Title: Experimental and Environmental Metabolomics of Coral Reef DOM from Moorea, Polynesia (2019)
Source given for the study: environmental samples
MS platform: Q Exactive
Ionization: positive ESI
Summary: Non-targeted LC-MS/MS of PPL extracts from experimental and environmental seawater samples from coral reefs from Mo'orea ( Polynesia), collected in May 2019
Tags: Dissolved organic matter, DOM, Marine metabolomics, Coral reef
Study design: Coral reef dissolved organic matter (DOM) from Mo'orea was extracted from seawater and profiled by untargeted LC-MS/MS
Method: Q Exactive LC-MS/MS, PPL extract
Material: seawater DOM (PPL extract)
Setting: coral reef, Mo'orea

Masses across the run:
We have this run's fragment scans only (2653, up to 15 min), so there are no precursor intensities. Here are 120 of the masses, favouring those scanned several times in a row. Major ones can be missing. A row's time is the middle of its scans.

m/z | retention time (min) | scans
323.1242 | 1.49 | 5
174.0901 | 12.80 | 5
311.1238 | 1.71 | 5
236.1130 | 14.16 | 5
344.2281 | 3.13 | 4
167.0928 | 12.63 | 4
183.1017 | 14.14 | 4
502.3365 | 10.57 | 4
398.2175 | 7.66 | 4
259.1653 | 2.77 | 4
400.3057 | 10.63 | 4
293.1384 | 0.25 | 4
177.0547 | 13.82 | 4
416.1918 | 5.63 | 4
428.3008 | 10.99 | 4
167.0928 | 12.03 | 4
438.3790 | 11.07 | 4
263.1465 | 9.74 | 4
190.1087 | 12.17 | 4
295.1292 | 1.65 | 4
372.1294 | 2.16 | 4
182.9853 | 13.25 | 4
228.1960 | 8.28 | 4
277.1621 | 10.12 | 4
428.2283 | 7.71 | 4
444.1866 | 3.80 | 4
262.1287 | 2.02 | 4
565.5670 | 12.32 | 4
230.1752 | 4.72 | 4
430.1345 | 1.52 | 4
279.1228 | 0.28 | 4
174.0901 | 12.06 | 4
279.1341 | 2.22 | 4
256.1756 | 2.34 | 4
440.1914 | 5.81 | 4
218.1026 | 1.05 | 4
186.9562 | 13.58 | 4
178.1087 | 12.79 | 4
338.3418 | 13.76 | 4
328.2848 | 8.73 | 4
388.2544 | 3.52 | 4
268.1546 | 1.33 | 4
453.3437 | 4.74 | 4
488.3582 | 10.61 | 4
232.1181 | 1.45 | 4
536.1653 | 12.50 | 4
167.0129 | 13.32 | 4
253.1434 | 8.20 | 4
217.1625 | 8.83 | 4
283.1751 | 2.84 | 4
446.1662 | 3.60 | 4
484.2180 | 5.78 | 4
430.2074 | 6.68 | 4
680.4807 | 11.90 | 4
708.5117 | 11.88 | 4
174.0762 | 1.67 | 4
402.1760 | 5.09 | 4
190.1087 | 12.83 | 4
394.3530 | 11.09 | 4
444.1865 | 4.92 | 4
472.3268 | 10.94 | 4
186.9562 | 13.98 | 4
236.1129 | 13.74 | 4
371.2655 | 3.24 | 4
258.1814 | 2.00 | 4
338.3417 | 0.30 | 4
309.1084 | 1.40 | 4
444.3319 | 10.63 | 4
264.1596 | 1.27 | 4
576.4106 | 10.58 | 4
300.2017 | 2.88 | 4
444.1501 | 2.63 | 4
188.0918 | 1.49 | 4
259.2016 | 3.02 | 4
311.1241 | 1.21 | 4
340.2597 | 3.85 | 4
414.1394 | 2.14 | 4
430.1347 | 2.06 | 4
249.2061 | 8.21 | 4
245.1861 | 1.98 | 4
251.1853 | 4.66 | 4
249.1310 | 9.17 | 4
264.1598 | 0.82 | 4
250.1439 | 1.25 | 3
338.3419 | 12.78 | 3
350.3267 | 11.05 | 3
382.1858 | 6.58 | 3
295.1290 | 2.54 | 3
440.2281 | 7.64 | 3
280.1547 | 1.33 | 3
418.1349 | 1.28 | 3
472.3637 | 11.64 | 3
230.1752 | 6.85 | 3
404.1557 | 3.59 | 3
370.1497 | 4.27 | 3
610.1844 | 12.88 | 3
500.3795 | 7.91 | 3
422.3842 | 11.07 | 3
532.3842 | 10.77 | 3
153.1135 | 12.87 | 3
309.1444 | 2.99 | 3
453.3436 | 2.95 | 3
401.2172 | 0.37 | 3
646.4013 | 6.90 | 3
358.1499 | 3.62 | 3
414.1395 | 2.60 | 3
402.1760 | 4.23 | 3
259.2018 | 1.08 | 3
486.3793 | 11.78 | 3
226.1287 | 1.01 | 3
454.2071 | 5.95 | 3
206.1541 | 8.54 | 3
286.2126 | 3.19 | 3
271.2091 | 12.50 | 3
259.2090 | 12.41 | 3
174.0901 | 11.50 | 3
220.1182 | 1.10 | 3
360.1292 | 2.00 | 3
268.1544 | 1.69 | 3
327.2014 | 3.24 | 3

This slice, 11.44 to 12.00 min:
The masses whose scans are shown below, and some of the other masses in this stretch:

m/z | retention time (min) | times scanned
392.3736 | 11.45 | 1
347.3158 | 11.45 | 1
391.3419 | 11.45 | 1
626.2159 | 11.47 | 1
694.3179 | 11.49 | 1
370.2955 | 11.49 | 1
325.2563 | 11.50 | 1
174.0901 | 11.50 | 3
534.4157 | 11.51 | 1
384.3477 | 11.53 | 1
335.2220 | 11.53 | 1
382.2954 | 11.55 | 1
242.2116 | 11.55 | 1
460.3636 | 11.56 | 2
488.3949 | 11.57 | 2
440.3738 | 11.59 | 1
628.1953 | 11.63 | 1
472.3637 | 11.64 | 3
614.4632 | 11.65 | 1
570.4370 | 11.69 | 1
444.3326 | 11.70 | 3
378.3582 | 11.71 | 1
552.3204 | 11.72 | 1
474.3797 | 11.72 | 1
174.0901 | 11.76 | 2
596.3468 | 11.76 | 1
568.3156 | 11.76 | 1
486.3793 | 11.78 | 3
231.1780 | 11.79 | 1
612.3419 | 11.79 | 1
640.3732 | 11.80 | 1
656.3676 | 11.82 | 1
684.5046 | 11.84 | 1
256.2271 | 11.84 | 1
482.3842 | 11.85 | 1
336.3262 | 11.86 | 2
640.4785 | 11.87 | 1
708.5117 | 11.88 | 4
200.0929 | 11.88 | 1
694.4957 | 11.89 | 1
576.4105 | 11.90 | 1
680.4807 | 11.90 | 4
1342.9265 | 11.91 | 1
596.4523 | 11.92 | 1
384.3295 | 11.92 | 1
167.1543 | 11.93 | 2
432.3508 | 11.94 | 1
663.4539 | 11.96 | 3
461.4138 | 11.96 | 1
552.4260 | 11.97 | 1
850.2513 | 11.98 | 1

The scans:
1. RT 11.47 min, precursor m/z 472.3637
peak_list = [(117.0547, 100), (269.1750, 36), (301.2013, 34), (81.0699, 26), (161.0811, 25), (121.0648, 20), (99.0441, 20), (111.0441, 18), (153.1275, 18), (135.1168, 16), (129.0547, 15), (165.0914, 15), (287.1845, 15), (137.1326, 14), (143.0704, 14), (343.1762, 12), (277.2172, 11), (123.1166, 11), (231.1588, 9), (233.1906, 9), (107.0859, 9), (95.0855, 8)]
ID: C26H50NO6+; most likely C26H46O6 as [M+NH4]+. No structure assigned. (p = 0.85).
Peak assignments:
81.0699 C6H9+
95.0855 C7H11+
99.0441 C5H7O2+
107.0859 C8H11+
111.0441 C6H7O2+
117.0547 C5H9O3+
121.0648 C8H9O+
123.1166 C9H15+
129.0547 C6H9O3+
135.1168 C10H15+
137.1326 C10H17+
143.0704 C7H11O3+
153.1275 C10H17O+
161.0811 C7H13O4+
165.0914 C10H13O2+
231.1588 C12H23O4+
233.1906 C16H25O+
269.1750 C15H25O4+
301.2013 C16H29O5+ (C10H21NO lost)

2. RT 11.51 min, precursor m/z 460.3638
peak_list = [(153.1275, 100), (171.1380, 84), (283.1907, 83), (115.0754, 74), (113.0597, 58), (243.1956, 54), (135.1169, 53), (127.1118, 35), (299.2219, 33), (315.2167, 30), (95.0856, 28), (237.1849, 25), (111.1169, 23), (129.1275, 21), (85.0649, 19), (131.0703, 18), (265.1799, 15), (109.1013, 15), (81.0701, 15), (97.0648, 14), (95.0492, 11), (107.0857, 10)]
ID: Ion formula probably C25H50NO6+. (p = 0.52).
Peak assignments:
81.0701 C6H9+
85.0649 C5H9O+
95.0492 C6H7O+
95.0856 C7H11+
97.0648 C6H9O+
107.0857 C8H11+
109.1013 C8H13+
111.1169 C8H15+
113.0597 C6H9O2+
115.0754 C6H11O2+
127.1118 C8H15O+
129.1275 C8H17O+
131.0703 C6H11O3+
135.1169 C10H15+
153.1275 C10H17O+
171.1380 C10H19O2+
237.1849 C15H25O2+
243.1956 C14H27O3+
299.2219 C17H31O4+ (C8H19NO2 lost)
315.2167 C17H31O5+ (C8H19NO lost)

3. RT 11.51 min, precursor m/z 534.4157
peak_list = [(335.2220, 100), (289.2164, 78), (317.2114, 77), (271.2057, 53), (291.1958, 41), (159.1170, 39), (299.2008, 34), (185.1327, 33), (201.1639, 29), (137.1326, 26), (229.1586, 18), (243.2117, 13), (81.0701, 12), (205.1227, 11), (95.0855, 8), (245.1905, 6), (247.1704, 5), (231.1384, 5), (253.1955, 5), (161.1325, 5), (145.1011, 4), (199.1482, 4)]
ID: Ion formula probably C32H56NO5+. A better scan would help confirm this. (p = 0.72).
Peak assignments:
81.0701 C6H9+
95.0855 C7H11+
137.1326 C10H17+
145.1011 C11H13+
159.1170 C12H15+
161.1325 C12H17+
185.1327 C14H17+
201.1639 C15H21+
205.1227 C13H17O2+
229.1586 C16H21O+
231.1384 C15H19O2+
243.2117 C18H27+
245.1905 C17H25O+
247.1704 C16H23O2+
253.1955 C19H25+
271.2057 C19H27O+
289.2164 C19H29O2+
291.1958 C18H27O3+
317.2114 C20H29O3+
335.2220 C20H31O4+ (C12H25NO lost)

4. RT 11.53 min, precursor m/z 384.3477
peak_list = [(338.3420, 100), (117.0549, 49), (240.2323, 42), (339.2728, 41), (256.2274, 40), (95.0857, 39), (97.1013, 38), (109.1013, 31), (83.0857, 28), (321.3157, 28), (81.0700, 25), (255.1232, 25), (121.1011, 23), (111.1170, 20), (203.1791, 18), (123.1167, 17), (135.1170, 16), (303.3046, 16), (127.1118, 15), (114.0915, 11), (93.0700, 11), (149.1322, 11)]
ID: C23H46NO3+; most likely C23H45NO3 as [M+H]+. No structure assigned. (p = 0.83).
Peak assignments:
81.0700 C6H9+
83.0857 C6H11+
93.0700 C7H9+
95.0857 C7H11+
97.1013 C7H13+
109.1013 C8H13+
111.1170 C8H15+
114.0915 C6H12NO+
117.0549 C5H9O3+
121.1011 C9H13+
123.1167 C9H15+
127.1118 C8H15O+
135.1170 C10H15+
149.1322 C11H17+
203.1791 C15H23+
240.2323 C15H30NO+ (C8H16O2 lost)
256.2274 C15H30NO2+ (C8H16O lost)
303.3046 C22H39+
321.3157 C22H41O+ (CH5NO2 lost)
338.3420 C22H44NO+ (CH2O2 lost)

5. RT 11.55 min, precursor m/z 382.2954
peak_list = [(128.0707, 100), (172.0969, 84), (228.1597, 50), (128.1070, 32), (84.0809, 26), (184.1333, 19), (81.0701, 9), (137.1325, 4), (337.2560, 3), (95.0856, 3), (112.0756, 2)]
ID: Ion formula probably C22H40NO4+. (p = 0.85).
Peak assignments:
81.0701 C6H9+
84.0809 C5H10N+
128.0707 C6H10NO2+
128.1070 C7H14NO+
172.0969 C8H14NO3+
184.1333 C10H18NO2+ (C12H22O2 lost)
228.1597 C12H22NO3+ (C10H18O lost)

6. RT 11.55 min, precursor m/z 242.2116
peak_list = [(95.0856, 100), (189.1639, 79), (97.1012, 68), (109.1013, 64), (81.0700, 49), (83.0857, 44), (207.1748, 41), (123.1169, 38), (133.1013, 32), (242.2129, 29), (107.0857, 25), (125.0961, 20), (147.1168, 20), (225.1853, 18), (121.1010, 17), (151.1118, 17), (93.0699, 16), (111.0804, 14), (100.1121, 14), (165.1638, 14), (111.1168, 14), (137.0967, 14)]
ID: Composition C14H28NO2+; not identified further. (p = 1.00).
Peak assignments:
81.0700 C6H9+ (C8H19NO2 lost)
83.0857 C6H11+ (C8H17NO2 lost)
93.0699 C7H9+
95.0856 C7H11+ (C7H17NO2 lost)
97.1012 C7H13+ (C7H15NO2 lost)
100.1121 C6H14N+ (C8H14O2 lost)
107.0857 C8H11+
109.1013 C8H13+ (C6H15NO2 lost)
111.0804 C7H11O+ (C7H17NO lost)
111.1168 C8H15+ (C6H13NO2 lost)
121.1010 C9H13+
123.1169 C9H15+ (C5H13NO2 lost)
125.0961 C8H13O+ (C6H15NO lost)
133.1013 C10H13+
147.1168 C11H15+
165.1638 C12H21+ (C2H7NO2 lost)
189.1639 C14H21+ (2 H2O + NH3 lost)
207.1748 C14H23O+ (H2O + NH3 lost)
225.1853 C14H25O2+ (NH3 lost)
242.2129 precursor

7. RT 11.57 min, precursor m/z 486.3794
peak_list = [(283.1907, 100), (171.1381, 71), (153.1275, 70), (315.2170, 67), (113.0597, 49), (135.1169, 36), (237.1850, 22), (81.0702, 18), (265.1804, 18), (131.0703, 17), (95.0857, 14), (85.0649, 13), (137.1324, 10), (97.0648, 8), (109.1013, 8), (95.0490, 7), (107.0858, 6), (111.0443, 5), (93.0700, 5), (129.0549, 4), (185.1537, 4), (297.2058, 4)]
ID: C27H52NO6+; most likely C27H48O6 as [M+NH4]+. No structure assigned. (p = 0.91).
Peak assignments:
81.0702 C6H9+
85.0649 C5H9O+
93.0700 C7H9+
95.0490 C6H7O+
95.0857 C7H11+
97.0648 C6H9O+
107.0858 C8H11+
109.1013 C8H13+
111.0443 C6H7O2+
113.0597 C6H9O2+
129.0549 C6H9O3+
131.0703 C6H11O3+
135.1169 C10H15+
137.1324 C10H17+
153.1275 C10H17O+
171.1381 C10H19O2+
237.1850 C15H25O2+
265.1804 C16H25O3+
283.1907 C16H27O4+
315.2170 C17H31O5+ (C10H21NO lost)

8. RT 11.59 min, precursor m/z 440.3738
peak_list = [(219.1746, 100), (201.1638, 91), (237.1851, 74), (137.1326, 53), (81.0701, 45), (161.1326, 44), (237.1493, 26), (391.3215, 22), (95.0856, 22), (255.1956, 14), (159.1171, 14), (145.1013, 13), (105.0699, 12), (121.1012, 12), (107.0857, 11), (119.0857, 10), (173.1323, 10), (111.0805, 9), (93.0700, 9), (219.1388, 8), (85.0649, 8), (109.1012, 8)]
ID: Composition C26H50NO4+; not identified further. (p = 0.91).
Peak assignments:
81.0701 C6H9+
85.0649 C5H9O+
93.0700 C7H9+
95.0856 C7H11+
105.0699 C8H9+
107.0857 C8H11+
109.1012 C8H13+
111.0805 C7H11O+
119.0857 C9H11+
121.1012 C9H13+
137.1326 C10H17+
145.1013 C11H13+
159.1171 C12H15+
161.1326 C12H17+
173.1323 C13H17+
201.1638 C15H21+
219.1388 C14H19O2+
219.1746 C15H23O+
237.1493 C14H21O3+
237.1851 C15H25O2+
255.1956 C15H27O3+ (C11H23NO lost)
391.3215 C25H43O3+

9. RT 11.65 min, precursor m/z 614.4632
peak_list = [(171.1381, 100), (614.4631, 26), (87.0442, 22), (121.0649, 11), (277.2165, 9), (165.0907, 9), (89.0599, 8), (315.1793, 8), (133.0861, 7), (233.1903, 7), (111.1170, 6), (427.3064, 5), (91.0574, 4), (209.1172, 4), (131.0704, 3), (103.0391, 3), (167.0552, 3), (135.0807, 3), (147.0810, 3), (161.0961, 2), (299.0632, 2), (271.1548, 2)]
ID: [M+NH4]+ of C34H60O8; a weak lead is CCCCCCCCc1ccc(OCCOCCOCCOCCOCCOCCOC(=O)CCCCCCC)cc1 or something close to it. (p = 0.50).
Possible structures for C34H60O8 [M+NH4]+ (probability):
CCCCCCCCc1ccc(OCCOCCOCCOCCOCCOCCOC(=O)CCCCCCC)cc1 0.11
other 0.89
Peak assignments:
87.0442 C4H7O2+
111.1170 C8H15+
121.0649 C8H9O+
165.0907 C10H13O2+
171.1381 C10H19O2+
233.1903 C16H25O+
277.2165 C18H29O2+
427.3064 C24H43O6+ (C10H21NO2 lost)
614.4631 precursor

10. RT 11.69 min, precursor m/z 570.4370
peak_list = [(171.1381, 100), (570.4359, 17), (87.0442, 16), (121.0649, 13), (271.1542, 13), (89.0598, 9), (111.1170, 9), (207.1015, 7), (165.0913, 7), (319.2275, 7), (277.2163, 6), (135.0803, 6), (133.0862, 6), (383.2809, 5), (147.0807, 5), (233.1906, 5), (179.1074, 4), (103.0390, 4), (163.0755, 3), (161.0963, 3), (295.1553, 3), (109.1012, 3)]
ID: Ion formula probably C32H60NO7+. (p = 0.56).
Peak assignments:
87.0442 C4H7O2+
111.1170 C8H15+
121.0649 C8H9O+
135.0803 C9H11O+
147.0807 C10H11O+
165.0913 C10H13O2+
171.1381 C10H19O2+
179.1074 C11H15O2+
207.1015 C12H15O3+
233.1906 C16H25O+
271.1542 C14H23O5+
277.2163 C18H29O2+
570.4359 precursor

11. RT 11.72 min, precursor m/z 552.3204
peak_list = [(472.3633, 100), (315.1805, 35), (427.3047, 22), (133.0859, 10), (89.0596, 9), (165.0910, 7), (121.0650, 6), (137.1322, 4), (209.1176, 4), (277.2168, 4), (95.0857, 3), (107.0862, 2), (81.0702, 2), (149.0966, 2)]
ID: Losses from the precursor: SO3 to 472.3633. Ranked ion formulas (unconfirmed): C26H50NO9S+, score 0.87. Assuming C26H50NO9S+: fragments: 472.3633 C26H50NO6+, 427.3047 C24H43O6+, 315.1805 C16H27O6+, 209.1176 C12H17O3+, 165.0910 C10H13O2+, 137.1322 C10H17+, 133.0859 C6H13O3+, 121.0650 C8H9O+, 89.0596 C4H9O2+.

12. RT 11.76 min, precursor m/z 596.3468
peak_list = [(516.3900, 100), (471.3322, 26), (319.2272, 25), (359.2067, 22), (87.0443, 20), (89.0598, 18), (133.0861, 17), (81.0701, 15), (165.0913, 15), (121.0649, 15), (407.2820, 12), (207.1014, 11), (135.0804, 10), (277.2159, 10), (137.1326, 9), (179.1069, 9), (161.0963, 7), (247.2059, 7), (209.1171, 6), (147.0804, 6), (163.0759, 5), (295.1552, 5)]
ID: Losses from the precursor: SO3 to 516.3900. Low-mass fragments fit 165.0913 C10H13O2+, 137.1326 C10H17+, 135.0804 C9H11O+, 133.0861 C6H13O3+, 121.0649 C8H9O+, 89.0598 C4H9O2+, 87.0443 C4H7O2+, 81.0701 C6H9+. Commonly read as 133.0861 (polyethylene glycol unit), 89.0598 (polyethylene glycol unit), though other structures fit. Ranked ion formulas (unconfirmed): C28H56NO8P2+, score 0.18.

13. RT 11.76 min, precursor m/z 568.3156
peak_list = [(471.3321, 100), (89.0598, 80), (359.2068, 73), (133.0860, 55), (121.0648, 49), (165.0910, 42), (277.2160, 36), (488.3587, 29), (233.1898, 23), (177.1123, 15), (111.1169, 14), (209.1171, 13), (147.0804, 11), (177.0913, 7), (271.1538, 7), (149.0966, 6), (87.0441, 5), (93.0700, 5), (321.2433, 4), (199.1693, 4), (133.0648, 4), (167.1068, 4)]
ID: Composition C26H50NO10S+; not identified further. (p = 0.98). Likely class: Benzene and substituted derivatives.
Peak assignments:
87.0441 C4H7O2+
89.0598 C4H9O2+
93.0700 C7H9+
111.1169 C8H15+
121.0648 C8H9O+
133.0860 C6H13O3+
147.0804 C10H11O+
149.0966 C10H13O+
165.0910 C10H13O2+
177.0913 C11H13O2+
177.1123 C8H17O4+
209.1171 C12H17O3+
233.1898 C16H25O+
271.1538 C14H23O5+
277.2160 C18H29O2+
321.2433 C20H33O3+
359.2068 C18H31O7+
471.3321 C26H47O7+ (H3NO3S lost)
488.3587 C26H50NO7+ (SO3 lost)

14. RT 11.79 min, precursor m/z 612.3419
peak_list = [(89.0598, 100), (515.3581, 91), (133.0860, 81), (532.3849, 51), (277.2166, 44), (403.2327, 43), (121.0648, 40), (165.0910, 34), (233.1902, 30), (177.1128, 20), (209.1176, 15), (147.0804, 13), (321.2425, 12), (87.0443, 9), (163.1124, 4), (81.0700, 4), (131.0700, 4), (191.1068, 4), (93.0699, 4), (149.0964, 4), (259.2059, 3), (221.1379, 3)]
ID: Composition C28H54NO11S+; not identified further. (p = 0.97). Likely class: Benzene and substituted derivatives.
Peak assignments:
81.0700 C6H9+
87.0443 C4H7O2+
89.0598 C4H9O2+
93.0699 C7H9+
121.0648 C8H9O+
131.0700 C6H11O3+
133.0860 C6H13O3+
147.0804 C10H11O+
163.1124 C11H15O+
165.0910 C10H13O2+
177.1128 C8H17O4+
191.1068 C12H15O2+
209.1176 C12H17O3+
233.1902 C16H25O+
277.2166 C18H29O2+
321.2425 C20H33O3+
403.2327 C20H35O8+
515.3581 C28H51O8+ (H3NO3S lost)
532.3849 C28H54NO8+ (SO3 lost)

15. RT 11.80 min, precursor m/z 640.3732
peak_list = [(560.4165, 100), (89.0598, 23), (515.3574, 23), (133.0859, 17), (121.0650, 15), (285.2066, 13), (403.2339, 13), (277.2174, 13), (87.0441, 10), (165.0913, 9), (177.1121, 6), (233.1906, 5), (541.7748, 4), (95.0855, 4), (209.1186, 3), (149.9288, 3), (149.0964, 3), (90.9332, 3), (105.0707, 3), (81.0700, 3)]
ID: Losses from the precursor: SO3 to 560.4165. Low-mass fragments fit 165.0913 C10H13O2+, 133.0859 C6H13O3+, 121.0650 C8H9O+, 89.0598 C4H9O2+, 87.0441 C4H7O2+. Commonly read as 133.0859 (polyethylene glycol unit), 89.0598 (polyethylene glycol unit), though other structures fit. Ranked ion formulas (unconfirmed): C30H60NO9P2+, score 0.16.

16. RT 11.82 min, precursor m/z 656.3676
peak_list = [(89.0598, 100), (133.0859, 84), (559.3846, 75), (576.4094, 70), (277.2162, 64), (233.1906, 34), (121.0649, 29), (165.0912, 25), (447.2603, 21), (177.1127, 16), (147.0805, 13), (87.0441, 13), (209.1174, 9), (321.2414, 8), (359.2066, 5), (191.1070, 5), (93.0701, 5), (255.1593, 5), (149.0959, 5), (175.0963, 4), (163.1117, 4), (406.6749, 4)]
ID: Ion formula probably C30H58NO12S+. (p = 0.88).
Peak assignments:
87.0441 C4H7O2+
89.0598 C4H9O2+
93.0701 C7H9+
121.0649 C8H9O+
133.0859 C6H13O3+
147.0805 C10H11O+
149.0959 C10H13O+
163.1117 C11H15O+
165.0912 C10H13O2+
175.0963 C8H15O4+
177.1127 C8H17O4+
191.1070 C12H15O2+
209.1174 C12H17O3+
233.1906 C16H25O+
255.1593 C14H23O4+
277.2162 C18H29O2+
359.2066 C18H31O7+
447.2603 C22H39O9+
559.3846 C30H55O9+ (H3NO3S lost)
576.4094 C30H58NO9+ (SO3 lost)

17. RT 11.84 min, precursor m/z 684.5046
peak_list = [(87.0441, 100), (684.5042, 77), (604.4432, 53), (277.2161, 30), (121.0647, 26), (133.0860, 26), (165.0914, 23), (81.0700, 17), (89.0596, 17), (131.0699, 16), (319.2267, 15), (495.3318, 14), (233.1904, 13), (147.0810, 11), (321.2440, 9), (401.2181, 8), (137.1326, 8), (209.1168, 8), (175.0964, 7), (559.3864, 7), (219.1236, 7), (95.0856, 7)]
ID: Ion formula probably C38H70NO9+. (p = 0.72).
Peak assignments:
81.0700 C6H9+
87.0441 C4H7O2+
95.0856 C7H11+
121.0647 C8H9O+
131.0699 C6H11O3+
137.1326 C10H17+
147.0810 C10H11O+
165.0914 C10H13O2+
175.0964 C8H15O4+
209.1168 C12H17O3+
219.1236 C10H19O5+
233.1904 C16H25O+
277.2161 C18H29O2+
319.2267 C20H31O3+
401.2181 C20H33O8+
495.3318 C28H47O7+ (C10H23NO2 lost)
559.3864 C30H55O9+ (C8H15N lost)
604.4432 C32H62NO9+ (C6H8 lost)
684.5042 precursor

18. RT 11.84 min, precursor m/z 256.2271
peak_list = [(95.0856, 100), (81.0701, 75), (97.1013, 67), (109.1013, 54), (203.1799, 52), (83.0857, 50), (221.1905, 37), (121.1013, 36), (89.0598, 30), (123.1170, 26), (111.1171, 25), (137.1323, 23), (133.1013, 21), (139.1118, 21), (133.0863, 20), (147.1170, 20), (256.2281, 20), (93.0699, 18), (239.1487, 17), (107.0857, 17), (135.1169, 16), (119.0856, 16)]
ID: Composition C15H30NO2+; not identified further. (p = 0.99).
Peak assignments:
81.0701 C6H9+ (C9H21NO2 lost)
83.0857 C6H11+ (C9H19NO2 lost)
93.0699 C7H9+
95.0856 C7H11+ (C8H19NO2 lost)
97.1013 C7H13+ (C8H17NO2 lost)
107.0857 C8H11+
109.1013 C8H13+ (C7H17NO2 lost)
111.1171 C8H15+ (C7H15NO2 lost)
119.0856 C9H11+
121.1013 C9H13+
123.1170 C9H15+ (C6H15NO2 lost)
133.1013 C10H13+
135.1169 C10H15+
137.1323 C10H17+ (C5H13NO2 lost)
139.1118 C9H15O+ (C6H15NO lost)
203.1799 C15H23+ (2 H2O + NH3 lost)
221.1905 C15H25O+ (H2O + NH3 lost)
256.2281 precursor

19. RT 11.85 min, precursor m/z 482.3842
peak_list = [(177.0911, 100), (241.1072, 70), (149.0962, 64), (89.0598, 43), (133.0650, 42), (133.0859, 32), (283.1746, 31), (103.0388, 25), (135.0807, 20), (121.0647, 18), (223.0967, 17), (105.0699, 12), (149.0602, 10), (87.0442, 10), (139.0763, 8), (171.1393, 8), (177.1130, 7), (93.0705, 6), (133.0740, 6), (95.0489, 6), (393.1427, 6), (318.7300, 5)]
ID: Ion formula probably C28H52NO5+. (p = 0.52).
Peak assignments:
87.0442 C4H7O2+
93.0705 C7H9+
95.0489 C6H7O+
103.0388 C4H7O3+
105.0699 C8H9+
121.0647 C8H9O+
133.0650 C9H9O+
135.0807 C9H11O+
139.0763 C8H11O2+
149.0602 C9H9O2+
149.0962 C10H13O+
177.0911 C11H13O2+
223.0967 C12H15O4+
241.1072 C12H17O5+

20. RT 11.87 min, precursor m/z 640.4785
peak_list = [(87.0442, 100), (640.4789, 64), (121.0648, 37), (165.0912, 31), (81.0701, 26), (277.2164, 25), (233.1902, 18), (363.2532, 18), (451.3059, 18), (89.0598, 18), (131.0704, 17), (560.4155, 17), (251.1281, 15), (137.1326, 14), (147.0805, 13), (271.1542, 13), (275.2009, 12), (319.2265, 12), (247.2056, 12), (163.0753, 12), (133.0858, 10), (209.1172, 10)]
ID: Ranked ion formulas (unconfirmed): C36H66NO8+, score 0.86. Assuming C36H66NO8+: peaks explained: 560.4155 C30H58NO8+, 451.3059 C26H43O6+, 363.2532 C22H35O4+, 319.2265 C20H31O3+, 277.2164 C18H29O2+, 275.2009 C18H27O2+, 271.1542 C14H23O5+, 251.1281 C14H19O4+, 247.2056 C17H27O+, 233.1902 C16H25O+, 209.1172 C12H17O3+, 165.0912 C10H13O2+, 163.0753 C10H11O2+, 147.0805 C10H11O+, 137.1326 C10H17+, 131.0704 C6H11O3+, 121.0648 C8H9O+, 87.0442 C4H7O2+, 81.0701 C6H9+.

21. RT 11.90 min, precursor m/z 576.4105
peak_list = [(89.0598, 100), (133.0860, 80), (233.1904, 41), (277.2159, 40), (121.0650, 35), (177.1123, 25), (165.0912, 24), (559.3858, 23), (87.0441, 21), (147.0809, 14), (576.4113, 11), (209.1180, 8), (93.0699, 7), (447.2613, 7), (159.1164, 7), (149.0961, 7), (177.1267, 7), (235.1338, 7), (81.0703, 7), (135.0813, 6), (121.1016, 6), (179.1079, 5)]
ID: [M+NH4]+ of C30H54O9; best candidate, uncertain: Anapoe-X-114, CC(C)(C)CC(C)(C)c1ccc(OCCOCCOCCOCCOCCOCCOCCOCCO)cc1. (p = 0.52).
Possible structures for C30H54O9 [M+NH4]+ (probability):
Anapoe-X-114, CC(C)(C)CC(C)(C)c1ccc(OCCOCCOCCOCCOCCOCCOCCOCCO)cc1 0.52
CCCCCCCCc1ccc(OCCOCCOCCOCCOCCOCCOCCOCCO)cc1 0.11
other 0.37
Peak assignments:
81.0703 C6H9+
87.0441 C4H7O2+
89.0598 C4H9O2+
93.0699 C7H9+
121.0650 C8H9O+
121.1016 C9H13+
133.0860 C6H13O3+
135.0813 C9H11O+
147.0809 C10H11O+
149.0961 C10H13O+
159.1164 C12H15+
165.0912 C10H13O2+
177.1123 C8H17O4+
177.1267 C12H17O+
209.1180 C12H17O3+
233.1904 C16H25O+
235.1338 C14H19O3+
277.2159 C18H29O2+
559.3858 C30H55O9+ (NH3 lost)
576.4113 precursor

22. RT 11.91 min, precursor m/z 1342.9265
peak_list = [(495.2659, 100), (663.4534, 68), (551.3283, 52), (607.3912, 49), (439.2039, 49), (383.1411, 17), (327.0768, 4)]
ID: Composition C84H130NO8P2+; not identified further. Another ion of the same compound would help confirm this. Much of the strong signal is not assigned to this ion.

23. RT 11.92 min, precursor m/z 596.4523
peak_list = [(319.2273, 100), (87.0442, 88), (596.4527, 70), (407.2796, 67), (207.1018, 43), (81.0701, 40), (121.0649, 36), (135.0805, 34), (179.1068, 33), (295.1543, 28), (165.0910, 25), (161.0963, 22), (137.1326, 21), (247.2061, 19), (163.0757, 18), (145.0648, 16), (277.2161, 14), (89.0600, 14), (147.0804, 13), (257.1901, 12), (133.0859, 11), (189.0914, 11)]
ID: Ion formula probably C34H62NO7+. (p = 0.79).
Peak assignments:
81.0701 C6H9+
87.0442 C4H7O2+
121.0649 C8H9O+
135.0805 C9H11O+
137.1326 C10H17+
145.0648 C10H9O+
147.0804 C10H11O+
161.0963 C11H13O+
163.0757 C10H11O2+
165.0910 C10H13O2+
179.1068 C11H15O2+
189.0914 C12H13O2+
207.1018 C12H15O3+
247.2061 C17H27O+
257.1901 C18H25O+
277.2161 C18H29O2+
295.1543 C16H23O5+
319.2273 C20H31O3+
407.2796 C24H39O5+ (C10H23NO2 lost)
596.4527 precursor

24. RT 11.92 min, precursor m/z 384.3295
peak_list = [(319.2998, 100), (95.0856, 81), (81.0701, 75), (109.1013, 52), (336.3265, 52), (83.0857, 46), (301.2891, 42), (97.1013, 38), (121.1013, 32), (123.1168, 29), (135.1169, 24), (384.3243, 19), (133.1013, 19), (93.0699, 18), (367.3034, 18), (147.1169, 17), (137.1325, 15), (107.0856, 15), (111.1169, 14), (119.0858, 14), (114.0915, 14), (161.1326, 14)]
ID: C23H46NOS+; most likely C23H45NOS as [M+H]+. No structure assigned. (p = 0.85).
Peak assignments:
81.0701 C6H9+
83.0857 C6H11+
93.0699 C7H9+
95.0856 C7H11+
97.1013 C7H13+
107.0856 C8H11+
109.1013 C8H13+
111.1169 C8H15+
114.0915 C6H12NO+
119.0858 C9H11+
121.1013 C9H13+
123.1168 C9H15+
133.1013 C10H13+
135.1169 C10H15+
137.1325 C10H17+
147.1169 C11H15+
161.1326 C12H17+
301.2891 C22H37+
319.2998 C22H39O+
336.3265 C22H42NO+ (CH4S lost)
367.3034 C23H43OS+ (NH3 lost)

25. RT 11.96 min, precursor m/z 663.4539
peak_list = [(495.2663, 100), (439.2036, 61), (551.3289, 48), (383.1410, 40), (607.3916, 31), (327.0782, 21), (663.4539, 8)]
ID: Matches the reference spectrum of Tris(2,4-di-tert-butylphenyl)phosphate. Formula C42H63O4P, ion [M+H]+, structure CC(C)(C)c1ccc(OP(=O)(Oc2ccc(C(C)(C)C)cc2C(C)(C)C)Oc2ccc(C(C)(C)C)cc2C(C)(C)C)c(C(C)(C)C)c1. Class: Organic phosphoric acids and derivatives.
Peak assignments:
383.1410 C22H24O4P+
439.2036 C26H32O4P+
495.2663 C30H40O4P+ (C12H24 lost)
551.3289 C34H48O4P+ (C8H16 lost)
607.3916 C38H56O4P+ (C4H8 lost)
663.4539 precursor

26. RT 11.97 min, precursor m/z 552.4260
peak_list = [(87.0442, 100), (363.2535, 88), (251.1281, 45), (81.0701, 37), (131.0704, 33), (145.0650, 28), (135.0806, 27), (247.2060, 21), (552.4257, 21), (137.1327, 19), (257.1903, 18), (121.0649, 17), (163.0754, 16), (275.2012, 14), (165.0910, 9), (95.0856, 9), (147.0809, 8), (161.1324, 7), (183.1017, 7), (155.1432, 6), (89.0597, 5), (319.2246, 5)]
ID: C32H58NO6+; most likely C32H54O6 as [M+NH4]+. No structure assigned. (p = 0.87).
Peak assignments:
81.0701 C6H9+
87.0442 C4H7O2+
95.0856 C7H11+
121.0649 C8H9O+
131.0704 C6H11O3+
135.0806 C9H11O+
137.1327 C10H17+
145.0650 C10H9O+
147.0809 C10H11O+
155.1432 C10H19O+
161.1324 C12H17+
163.0754 C10H11O2+
165.0910 C10H13O2+
183.1017 C10H15O3+
247.2060 C17H27O+
251.1281 C14H19O4+
257.1903 C18H25O+
275.2012 C18H27O2+
363.2535 C22H35O4+ (C10H23NO2 lost)
552.4257 precursor

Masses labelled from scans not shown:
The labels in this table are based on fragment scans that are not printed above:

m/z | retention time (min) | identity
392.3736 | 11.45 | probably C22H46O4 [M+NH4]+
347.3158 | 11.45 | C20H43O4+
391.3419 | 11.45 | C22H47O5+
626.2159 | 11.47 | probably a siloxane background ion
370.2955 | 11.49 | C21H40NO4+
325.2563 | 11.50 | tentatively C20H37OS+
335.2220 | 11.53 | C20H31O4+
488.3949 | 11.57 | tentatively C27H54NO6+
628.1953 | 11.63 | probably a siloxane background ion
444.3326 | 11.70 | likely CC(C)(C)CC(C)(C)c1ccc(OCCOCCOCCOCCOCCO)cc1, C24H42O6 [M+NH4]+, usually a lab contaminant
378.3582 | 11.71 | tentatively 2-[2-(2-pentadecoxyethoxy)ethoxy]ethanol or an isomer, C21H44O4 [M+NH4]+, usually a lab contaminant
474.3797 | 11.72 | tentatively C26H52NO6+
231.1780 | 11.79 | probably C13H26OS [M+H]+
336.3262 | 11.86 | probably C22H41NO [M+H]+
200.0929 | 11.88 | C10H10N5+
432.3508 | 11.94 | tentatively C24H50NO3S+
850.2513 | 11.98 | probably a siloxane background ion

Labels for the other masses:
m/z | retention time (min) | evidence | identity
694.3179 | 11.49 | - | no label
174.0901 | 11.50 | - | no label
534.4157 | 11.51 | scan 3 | tentatively C32H56NO5+
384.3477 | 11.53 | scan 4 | probably C23H45NO3 [M+H]+
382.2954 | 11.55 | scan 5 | tentatively C22H40NO4+
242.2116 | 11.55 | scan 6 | C14H28NO2+
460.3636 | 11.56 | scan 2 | tentatively C25H50NO6+
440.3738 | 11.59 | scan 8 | C26H50NO4+
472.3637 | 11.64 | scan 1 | probably C26H46O6 [M+NH4]+
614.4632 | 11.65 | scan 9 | tentatively CCCCCCCCc1ccc(OCCOCCOCCOCCOCCOCCOC(=O)CCCCCCC)cc1 or an isomer, C34H60O8 [M+NH4]+, usually a lab contaminant
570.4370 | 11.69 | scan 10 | tentatively C32H60NO7+
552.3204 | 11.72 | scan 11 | no label
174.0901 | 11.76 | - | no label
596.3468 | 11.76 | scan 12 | no label
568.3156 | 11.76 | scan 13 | C26H50NO10S+
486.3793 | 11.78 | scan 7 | probably C27H48O6 [M+NH4]+
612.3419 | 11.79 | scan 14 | C28H54NO11S+
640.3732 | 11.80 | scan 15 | no label
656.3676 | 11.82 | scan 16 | tentatively C30H58NO12S+
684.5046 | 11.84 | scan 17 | tentatively C38H70NO9+, in a PEG-type series, so probably a contaminant
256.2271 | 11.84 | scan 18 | C15H30NO2+
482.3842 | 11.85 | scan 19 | tentatively C28H52NO5+
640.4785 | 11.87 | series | likely an ethoxylated polymer, one of a series 44.026 Da apart in neutral mass
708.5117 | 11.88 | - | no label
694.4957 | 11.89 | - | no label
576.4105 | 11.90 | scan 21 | tentatively Anapoe-X-114, C30H54O9 [M+NH4]+, usually a lab contaminant
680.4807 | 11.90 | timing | probably [M+NH4]+ of the molecule that gives 663.4539 (putatively Tris(2,4-di-tert-butylphenyl)phosphate), usually a lab contaminant
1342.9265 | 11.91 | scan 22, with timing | probably [2M+NH4]+ of the molecule that gives 663.4539 (putatively Tris(2,4-di-tert-butylphenyl)phosphate), usually a lab contaminant
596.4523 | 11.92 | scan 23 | tentatively C34H62NO7+, in a PEG-type series, so probably a contaminant
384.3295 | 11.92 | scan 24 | probably C23H45NOS [M+H]+
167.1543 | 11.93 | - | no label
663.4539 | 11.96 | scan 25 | putatively Tris(2,4-di-tert-butylphenyl)phosphate, C42H63O4P [M+H]+, usually a lab contaminant
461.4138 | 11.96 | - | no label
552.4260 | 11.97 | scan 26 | probably C32H54O6 [M+NH4]+, in a PEG-type series, so probably a contaminant

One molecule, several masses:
- At 11.96 min, 3 masses probably come from one molecule, putatively Tris(2,4-di-tert-butylphenyl)phosphate (C42H63O4P), usually a lab contaminant: 663.4539 [M+H]+, 680.4807 [M+NH4]+ and 1342.9265 [2M+NH4]+.